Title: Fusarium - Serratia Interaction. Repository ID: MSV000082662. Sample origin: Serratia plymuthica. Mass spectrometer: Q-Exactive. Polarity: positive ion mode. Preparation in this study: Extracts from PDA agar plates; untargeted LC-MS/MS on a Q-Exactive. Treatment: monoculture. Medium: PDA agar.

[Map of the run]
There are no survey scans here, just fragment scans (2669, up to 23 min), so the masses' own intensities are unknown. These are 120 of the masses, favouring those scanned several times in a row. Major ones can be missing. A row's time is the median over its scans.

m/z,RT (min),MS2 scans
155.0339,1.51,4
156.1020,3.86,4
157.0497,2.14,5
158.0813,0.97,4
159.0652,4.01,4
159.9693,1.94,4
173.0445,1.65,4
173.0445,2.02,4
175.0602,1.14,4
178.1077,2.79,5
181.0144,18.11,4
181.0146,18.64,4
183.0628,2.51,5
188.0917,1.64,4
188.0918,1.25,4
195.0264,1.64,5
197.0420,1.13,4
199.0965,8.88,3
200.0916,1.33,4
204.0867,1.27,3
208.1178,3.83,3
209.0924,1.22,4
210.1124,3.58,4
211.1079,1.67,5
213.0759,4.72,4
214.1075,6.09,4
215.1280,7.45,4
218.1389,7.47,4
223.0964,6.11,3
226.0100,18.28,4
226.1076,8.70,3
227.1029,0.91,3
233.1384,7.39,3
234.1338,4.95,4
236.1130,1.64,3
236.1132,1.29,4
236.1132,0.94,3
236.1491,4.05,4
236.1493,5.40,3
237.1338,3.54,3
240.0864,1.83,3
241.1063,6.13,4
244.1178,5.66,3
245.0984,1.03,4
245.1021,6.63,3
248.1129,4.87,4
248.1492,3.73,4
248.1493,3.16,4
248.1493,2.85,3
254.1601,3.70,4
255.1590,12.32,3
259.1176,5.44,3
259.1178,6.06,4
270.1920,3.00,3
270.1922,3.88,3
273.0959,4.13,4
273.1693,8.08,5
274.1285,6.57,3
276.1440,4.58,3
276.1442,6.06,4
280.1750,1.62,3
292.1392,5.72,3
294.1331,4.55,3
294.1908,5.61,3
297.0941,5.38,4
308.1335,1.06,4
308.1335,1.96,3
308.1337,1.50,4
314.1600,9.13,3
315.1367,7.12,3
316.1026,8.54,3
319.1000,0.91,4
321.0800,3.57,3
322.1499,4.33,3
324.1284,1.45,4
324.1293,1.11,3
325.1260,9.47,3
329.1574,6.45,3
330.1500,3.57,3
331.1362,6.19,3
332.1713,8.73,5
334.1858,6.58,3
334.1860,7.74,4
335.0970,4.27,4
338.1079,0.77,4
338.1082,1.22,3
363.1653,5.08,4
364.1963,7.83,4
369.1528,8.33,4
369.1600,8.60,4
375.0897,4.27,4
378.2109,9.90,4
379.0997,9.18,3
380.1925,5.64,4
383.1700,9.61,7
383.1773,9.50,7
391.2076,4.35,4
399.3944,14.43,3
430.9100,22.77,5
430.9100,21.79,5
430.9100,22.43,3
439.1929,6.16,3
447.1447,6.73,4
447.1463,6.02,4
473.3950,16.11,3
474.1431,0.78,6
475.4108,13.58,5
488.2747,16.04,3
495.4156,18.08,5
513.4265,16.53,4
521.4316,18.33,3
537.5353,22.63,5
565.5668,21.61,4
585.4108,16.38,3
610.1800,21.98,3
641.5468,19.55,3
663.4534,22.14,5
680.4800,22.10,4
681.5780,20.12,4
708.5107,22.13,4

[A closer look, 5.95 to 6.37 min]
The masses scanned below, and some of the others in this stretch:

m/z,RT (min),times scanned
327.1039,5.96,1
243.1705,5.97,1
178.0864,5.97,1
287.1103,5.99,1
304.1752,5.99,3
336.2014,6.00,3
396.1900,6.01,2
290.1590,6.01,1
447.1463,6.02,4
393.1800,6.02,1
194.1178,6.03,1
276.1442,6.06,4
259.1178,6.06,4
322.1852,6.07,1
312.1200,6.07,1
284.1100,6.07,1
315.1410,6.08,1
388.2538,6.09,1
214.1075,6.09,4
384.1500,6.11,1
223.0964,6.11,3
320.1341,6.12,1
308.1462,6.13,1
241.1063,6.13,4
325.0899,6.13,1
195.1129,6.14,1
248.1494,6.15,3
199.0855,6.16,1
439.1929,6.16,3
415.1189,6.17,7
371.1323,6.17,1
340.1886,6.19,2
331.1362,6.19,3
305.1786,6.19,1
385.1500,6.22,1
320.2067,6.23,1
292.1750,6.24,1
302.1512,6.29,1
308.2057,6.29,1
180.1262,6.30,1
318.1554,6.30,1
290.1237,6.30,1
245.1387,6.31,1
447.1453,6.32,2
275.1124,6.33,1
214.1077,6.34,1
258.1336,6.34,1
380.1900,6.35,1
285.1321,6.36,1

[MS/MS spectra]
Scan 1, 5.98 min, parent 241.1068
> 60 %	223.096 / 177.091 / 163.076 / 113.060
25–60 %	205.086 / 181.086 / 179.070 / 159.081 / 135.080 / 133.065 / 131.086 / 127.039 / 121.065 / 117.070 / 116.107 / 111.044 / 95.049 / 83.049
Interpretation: Neutral losses: H2O to 223.096, 2 H2O to 205.086, CH2O2 + H2O to 177.091, C6H10O4 to 95.049. By mass alone: 135.080 C9H11O+, 121.065 C8H9O+, 113.060 C6H9O2+, 111.044 C6H7O2+, 95.049 C6H7O+. No confident formula. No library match.

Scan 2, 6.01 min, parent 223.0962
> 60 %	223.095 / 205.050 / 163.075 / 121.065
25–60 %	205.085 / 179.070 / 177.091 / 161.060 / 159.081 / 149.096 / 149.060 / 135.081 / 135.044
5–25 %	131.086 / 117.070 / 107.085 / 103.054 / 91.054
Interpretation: Neutral losses: H2O to 205.085, CH2O2 to 177.091, C2H4O2 to 163.075, CH2O2 + H2O to 159.081. Ion formula C12H15O4+; adduct and structure open. Confidence 1.00.
Chance of each structure for C12H16O5 [M+H-H2O]+: 2-carboxyethyl-5-furanpentanoic acid, O=C(O)CCCCc1ccc(CCC(=O)O)o1 0.10; something else 0.90

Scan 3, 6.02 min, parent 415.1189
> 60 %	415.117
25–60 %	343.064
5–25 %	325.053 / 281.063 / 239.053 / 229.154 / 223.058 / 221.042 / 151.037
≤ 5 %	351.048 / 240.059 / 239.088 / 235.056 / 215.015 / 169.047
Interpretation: Candidate ion formulas, none certain: C20H24NaO6S+, score 0.13. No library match.

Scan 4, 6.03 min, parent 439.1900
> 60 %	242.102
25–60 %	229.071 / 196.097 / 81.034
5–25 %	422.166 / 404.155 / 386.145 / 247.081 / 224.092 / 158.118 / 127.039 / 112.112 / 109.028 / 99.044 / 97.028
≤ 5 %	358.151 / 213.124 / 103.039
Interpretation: Assigned product ions: 404.155 C17H26NO10+, 242.102 C11H16NO5+, 229.071 C10H13O6+, 196.097 C10H14NO3+, 112.112 C7H14N+, 81.034 C5H5O+. Likely formula C17H27NO11 ([M+NH4]+, ion C17H31N2O11+). Confidence 0.71.

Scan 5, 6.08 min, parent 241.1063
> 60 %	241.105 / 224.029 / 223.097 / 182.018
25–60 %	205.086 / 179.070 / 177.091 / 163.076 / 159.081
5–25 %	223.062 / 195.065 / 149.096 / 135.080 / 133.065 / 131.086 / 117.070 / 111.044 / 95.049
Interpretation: Neutral losses: H2O to 223.097, 2 H2O to 205.086, C2H6O to 195.065, CH2O2 + H2O to 177.091. By mass alone: 149.096 C10H13O+, 131.086 C10H11+, 117.070 C9H9+, 111.044 C6H7O2+. No confident formula. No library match.

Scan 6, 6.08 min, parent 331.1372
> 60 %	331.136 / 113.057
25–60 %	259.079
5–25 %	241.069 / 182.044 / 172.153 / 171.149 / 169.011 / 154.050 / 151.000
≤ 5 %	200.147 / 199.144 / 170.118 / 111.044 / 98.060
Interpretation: By mass alone: 170.118 C9H16NO2+, 154.050 C7H8NO3+, 111.044 C6H7O2+, 98.060 C5H8NO+. No confident formula. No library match.

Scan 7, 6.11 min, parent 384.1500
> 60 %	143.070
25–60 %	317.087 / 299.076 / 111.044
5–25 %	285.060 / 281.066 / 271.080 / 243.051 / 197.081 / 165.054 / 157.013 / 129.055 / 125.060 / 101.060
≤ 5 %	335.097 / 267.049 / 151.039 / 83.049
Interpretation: Fragments: 317.087 C13H17O9+, 299.076 C13H15O8+, 285.060 C12H13O8+, 281.066 C13H13O7+, 143.070 C7H11O3+, 111.044 C6H7O2+. Likely formula C14H22O11 ([M+NH4]+, ion C14H26NO11+). Confidence 0.97.

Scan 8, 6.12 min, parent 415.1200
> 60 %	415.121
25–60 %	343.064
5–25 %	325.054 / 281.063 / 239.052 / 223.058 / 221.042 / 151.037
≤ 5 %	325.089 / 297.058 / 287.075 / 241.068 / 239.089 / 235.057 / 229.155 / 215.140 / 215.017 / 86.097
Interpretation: Fragments: 343.064 C12H16NaO10+, 151.037 C6H8NaO3+. Likely formula C16H24O11 ([M+Na]+, ion C16H24NaO11+). Confidence 0.96.

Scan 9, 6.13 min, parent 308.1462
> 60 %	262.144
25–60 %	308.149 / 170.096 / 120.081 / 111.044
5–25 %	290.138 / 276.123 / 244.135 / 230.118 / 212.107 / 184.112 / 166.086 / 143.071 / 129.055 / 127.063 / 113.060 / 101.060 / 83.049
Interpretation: By mass alone: 170.096 C12H12N+, 143.071 C7H11O3+, 120.081 C8H10N+, 113.060 C6H9O2+, 111.044 C6H7O2+. Often a marker: 120.081 (phenylalanine immonium); isomers are possible. No confident formula. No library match.

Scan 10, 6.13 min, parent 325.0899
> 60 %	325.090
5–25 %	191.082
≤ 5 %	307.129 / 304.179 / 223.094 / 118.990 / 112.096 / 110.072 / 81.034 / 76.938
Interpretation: Ion formula C13H18NaO8+; adduct and structure open. This ion alone may not settle the call.

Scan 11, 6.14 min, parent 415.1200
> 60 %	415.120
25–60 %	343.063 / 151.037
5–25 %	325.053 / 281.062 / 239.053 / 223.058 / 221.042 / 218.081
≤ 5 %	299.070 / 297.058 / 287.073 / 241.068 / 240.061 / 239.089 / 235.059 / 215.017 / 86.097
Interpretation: Assigned ions: 343.063 C12H16NaO10+, 325.053 C12H14NaO9+, 239.053 C9H12NaO6+, 223.058 C9H12NaO5+, 221.042 C9H10NaO5+, 151.037 C6H8NaO3+. Likely formula C16H24O11 ([M+Na]+, ion C16H24NaO11+). Confidence 0.96.

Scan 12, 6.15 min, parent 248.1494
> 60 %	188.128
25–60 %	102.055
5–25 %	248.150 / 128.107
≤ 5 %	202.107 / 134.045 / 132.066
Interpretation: Peaks explained: 202.107 C9H16NO4+, 188.128 C9H18NO3+, 128.107 C7H14NO+, 102.055 C4H8NO2+. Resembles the [M+H]+ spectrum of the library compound (CC(C)CC(NC(C(=O)O)C(C)O)C(=O)O, m/z 234.1336); the precursor differs by +CH2. Formula C11H21NO5, [M+H]+. Treat the relationship as a lead only.

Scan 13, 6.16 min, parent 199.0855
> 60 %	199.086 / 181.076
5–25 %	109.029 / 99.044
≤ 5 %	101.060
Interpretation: Best ion formula, uncertain: C12H11N2O+. This scan alone may not settle the call. Confidence 0.66.

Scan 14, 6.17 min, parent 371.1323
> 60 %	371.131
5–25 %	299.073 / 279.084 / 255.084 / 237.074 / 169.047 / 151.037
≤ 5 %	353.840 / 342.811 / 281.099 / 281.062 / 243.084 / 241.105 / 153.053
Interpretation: Candidate ion formulas, none certain: C15H24NaO9+, score 0.37. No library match.

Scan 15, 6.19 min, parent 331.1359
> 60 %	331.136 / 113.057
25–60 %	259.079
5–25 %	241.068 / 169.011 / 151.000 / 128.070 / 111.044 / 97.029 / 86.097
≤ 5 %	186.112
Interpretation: By mass alone: 111.044 C6H7O2+, 97.029 C5H5O2+, 86.097 C5H12N+. Candidate ion formulas, none certain: C13H24NaO8+, score 0.13. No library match.

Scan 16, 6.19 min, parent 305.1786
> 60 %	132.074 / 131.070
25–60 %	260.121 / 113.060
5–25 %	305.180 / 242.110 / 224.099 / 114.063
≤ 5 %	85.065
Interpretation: Neutral losses: C2H7N to 260.121. By mass alone: 131.070 C6H11O3+. No confident formula. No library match.

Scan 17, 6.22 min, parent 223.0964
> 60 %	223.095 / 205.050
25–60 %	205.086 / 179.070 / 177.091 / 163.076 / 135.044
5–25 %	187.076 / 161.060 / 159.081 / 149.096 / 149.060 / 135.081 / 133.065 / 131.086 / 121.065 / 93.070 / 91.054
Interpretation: Neutral losses: H2O to 205.086, CH2O2 to 177.091, C2H4O2 to 163.076, CH2O2 + H2O to 159.081. Peaks explained: 205.086 C12H13O3+, 179.070 C10H11O3+, 177.091 C11H13O2+, 163.076 C10H11O2+, 135.081 C9H11O+, 135.044 C8H7O2+. Ion formula C12H15O4+; adduct and structure open. Confidence 1.00.
Chance of each structure for C12H16O5 [M+H-H2O]+: 2-carboxyethyl-5-furanpentanoic acid, O=C(O)CCCCc1ccc(CCC(=O)O)o1 0.10; something else 0.90

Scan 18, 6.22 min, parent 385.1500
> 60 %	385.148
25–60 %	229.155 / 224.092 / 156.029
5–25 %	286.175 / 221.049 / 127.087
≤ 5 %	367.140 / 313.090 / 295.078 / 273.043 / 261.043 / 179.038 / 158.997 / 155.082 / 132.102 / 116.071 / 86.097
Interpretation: By mass alone: 155.082 C7H11N2O2+, 132.102 C6H14NO2+, 127.087 C6H11N2O+, 116.071 C5H10NO2+, 86.097 C5H12N+. No confident formula. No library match.

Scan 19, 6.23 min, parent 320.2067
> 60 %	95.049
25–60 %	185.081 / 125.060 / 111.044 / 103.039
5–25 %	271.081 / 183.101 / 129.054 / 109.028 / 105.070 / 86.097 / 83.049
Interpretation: By mass alone: 111.044 C6H7O2+, 109.028 C6H5O2+, 105.070 C8H9+, 103.039 C4H7O3+, 95.049 C6H7O+. Candidate ion formulas, none certain: C15H30NO6+, score 0.45. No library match.

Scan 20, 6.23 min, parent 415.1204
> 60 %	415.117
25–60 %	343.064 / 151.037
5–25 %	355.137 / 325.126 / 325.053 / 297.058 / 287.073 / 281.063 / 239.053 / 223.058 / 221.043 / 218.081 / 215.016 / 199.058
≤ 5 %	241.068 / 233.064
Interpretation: Candidate ion formulas, none certain: C16H24NaO11+, score 0.19. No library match.

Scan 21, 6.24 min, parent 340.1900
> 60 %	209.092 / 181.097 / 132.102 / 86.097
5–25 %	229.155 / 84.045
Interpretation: By mass alone: 132.102 C6H14NO2+, 86.097 C5H12N+, 84.045 C4H6NO+. Often a marker: 86.097 (leucine or isoleucine immonium), 84.045 (glutamate or glutamine fragment); isomers are possible. Candidate ion formulas, none certain: C13H30N3O5S+, score 0.11. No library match.

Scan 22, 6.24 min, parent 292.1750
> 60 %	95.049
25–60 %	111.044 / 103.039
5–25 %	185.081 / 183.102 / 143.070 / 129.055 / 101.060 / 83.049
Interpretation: By mass alone: 143.070 C7H11O3+, 103.039 C4H7O3+, 101.060 C5H9O2+, 95.049 C6H7O+, 83.049 C5H7O+. Candidate ion formulas, none certain: C13H26NO6+, score 0.56. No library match.

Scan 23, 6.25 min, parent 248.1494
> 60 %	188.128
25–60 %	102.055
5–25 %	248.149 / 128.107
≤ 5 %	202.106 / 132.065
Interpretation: Assigned ions: 188.128 C9H18NO3+, 132.065 C5H10NO3+, 128.107 C7H14NO+, 102.055 C4H8NO2+. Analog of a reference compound (CC(C)CC(NC(C(=O)O)C(C)O)C(=O)O); mass difference +14.0157, +CH2. So [M+H]+ of C11H21NO5. Most simply one more CH2 (methylated form or homolog), position undetermined. The scaffold is a hypothesis.

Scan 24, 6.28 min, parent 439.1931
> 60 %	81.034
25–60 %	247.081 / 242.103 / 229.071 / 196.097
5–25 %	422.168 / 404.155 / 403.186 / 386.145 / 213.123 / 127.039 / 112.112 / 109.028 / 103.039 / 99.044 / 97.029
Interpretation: Neutral losses: NH3 to 422.168. Peaks explained: 242.103 C11H16NO5+, 81.034 C5H5O+. Likely formula C17H27NO11 ([M+NH4]+, ion C17H31N2O11+). Confidence 0.71.

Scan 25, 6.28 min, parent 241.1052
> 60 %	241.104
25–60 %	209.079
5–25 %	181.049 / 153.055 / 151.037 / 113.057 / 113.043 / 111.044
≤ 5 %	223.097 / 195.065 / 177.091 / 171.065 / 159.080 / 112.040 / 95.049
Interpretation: Fragments: 209.079 C9H14NaO4+, 151.037 C6H8NaO3+, 111.044 C6H7O2+. Likely formula C10H18O5 ([M+Na]+, ion C10H18NaO5+). Confidence 0.98.

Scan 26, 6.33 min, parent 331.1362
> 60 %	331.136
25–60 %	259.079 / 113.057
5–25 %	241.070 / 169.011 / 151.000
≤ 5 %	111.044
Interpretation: Candidate ion formulas, none certain: C13H24NaO8+, score 0.64. Top candidate: [M+Na]+ of C13H24O8. If C13H24NaO8+: fragment formulas: 259.079 C9H16NaO7+, 169.011 C5H6NaO5+, 113.057 C4H10NaO2+, 111.044 C6H7O2+. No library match.

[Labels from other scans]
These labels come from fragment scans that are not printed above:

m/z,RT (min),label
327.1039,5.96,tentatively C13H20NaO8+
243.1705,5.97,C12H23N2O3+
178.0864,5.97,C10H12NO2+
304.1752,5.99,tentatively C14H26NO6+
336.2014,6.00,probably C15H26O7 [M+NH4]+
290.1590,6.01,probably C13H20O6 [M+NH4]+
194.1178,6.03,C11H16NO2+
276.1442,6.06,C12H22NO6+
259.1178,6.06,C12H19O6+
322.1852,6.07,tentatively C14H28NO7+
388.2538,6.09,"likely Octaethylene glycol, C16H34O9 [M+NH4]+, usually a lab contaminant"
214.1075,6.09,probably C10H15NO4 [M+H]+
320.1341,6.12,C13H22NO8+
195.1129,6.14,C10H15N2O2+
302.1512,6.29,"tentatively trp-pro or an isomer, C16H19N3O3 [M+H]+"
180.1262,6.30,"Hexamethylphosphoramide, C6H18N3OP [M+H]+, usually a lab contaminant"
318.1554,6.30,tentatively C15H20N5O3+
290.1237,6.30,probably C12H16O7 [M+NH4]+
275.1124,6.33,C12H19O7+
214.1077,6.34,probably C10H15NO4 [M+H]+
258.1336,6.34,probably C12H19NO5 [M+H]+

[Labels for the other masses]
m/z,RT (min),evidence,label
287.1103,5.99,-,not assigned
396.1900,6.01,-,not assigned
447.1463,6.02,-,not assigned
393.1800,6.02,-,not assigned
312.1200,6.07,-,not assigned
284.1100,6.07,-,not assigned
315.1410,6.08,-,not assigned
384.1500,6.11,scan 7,probably C14H22O11 [M+NH4]+
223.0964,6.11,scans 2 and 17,C12H15O4+
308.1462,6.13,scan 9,not assigned
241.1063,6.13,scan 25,probably C10H18O5 [M+Na]+
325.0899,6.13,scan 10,probably C13H18NaO8+
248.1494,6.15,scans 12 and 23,probably C11H21NO5 [M+H]+
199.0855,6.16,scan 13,tentatively C12H11N2O+
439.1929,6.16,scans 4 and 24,probably C17H27NO11 [M+NH4]+
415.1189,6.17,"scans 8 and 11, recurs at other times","probably C16H24O11 [M+Na]+ (perhaps background, or a peak's tail)"
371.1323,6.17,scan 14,not assigned
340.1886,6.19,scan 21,not assigned
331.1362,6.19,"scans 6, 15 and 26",not assigned
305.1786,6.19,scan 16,not assigned
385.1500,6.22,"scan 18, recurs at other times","not assigned (perhaps background, or a peak's tail)"
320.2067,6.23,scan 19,not assigned
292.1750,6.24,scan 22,not assigned
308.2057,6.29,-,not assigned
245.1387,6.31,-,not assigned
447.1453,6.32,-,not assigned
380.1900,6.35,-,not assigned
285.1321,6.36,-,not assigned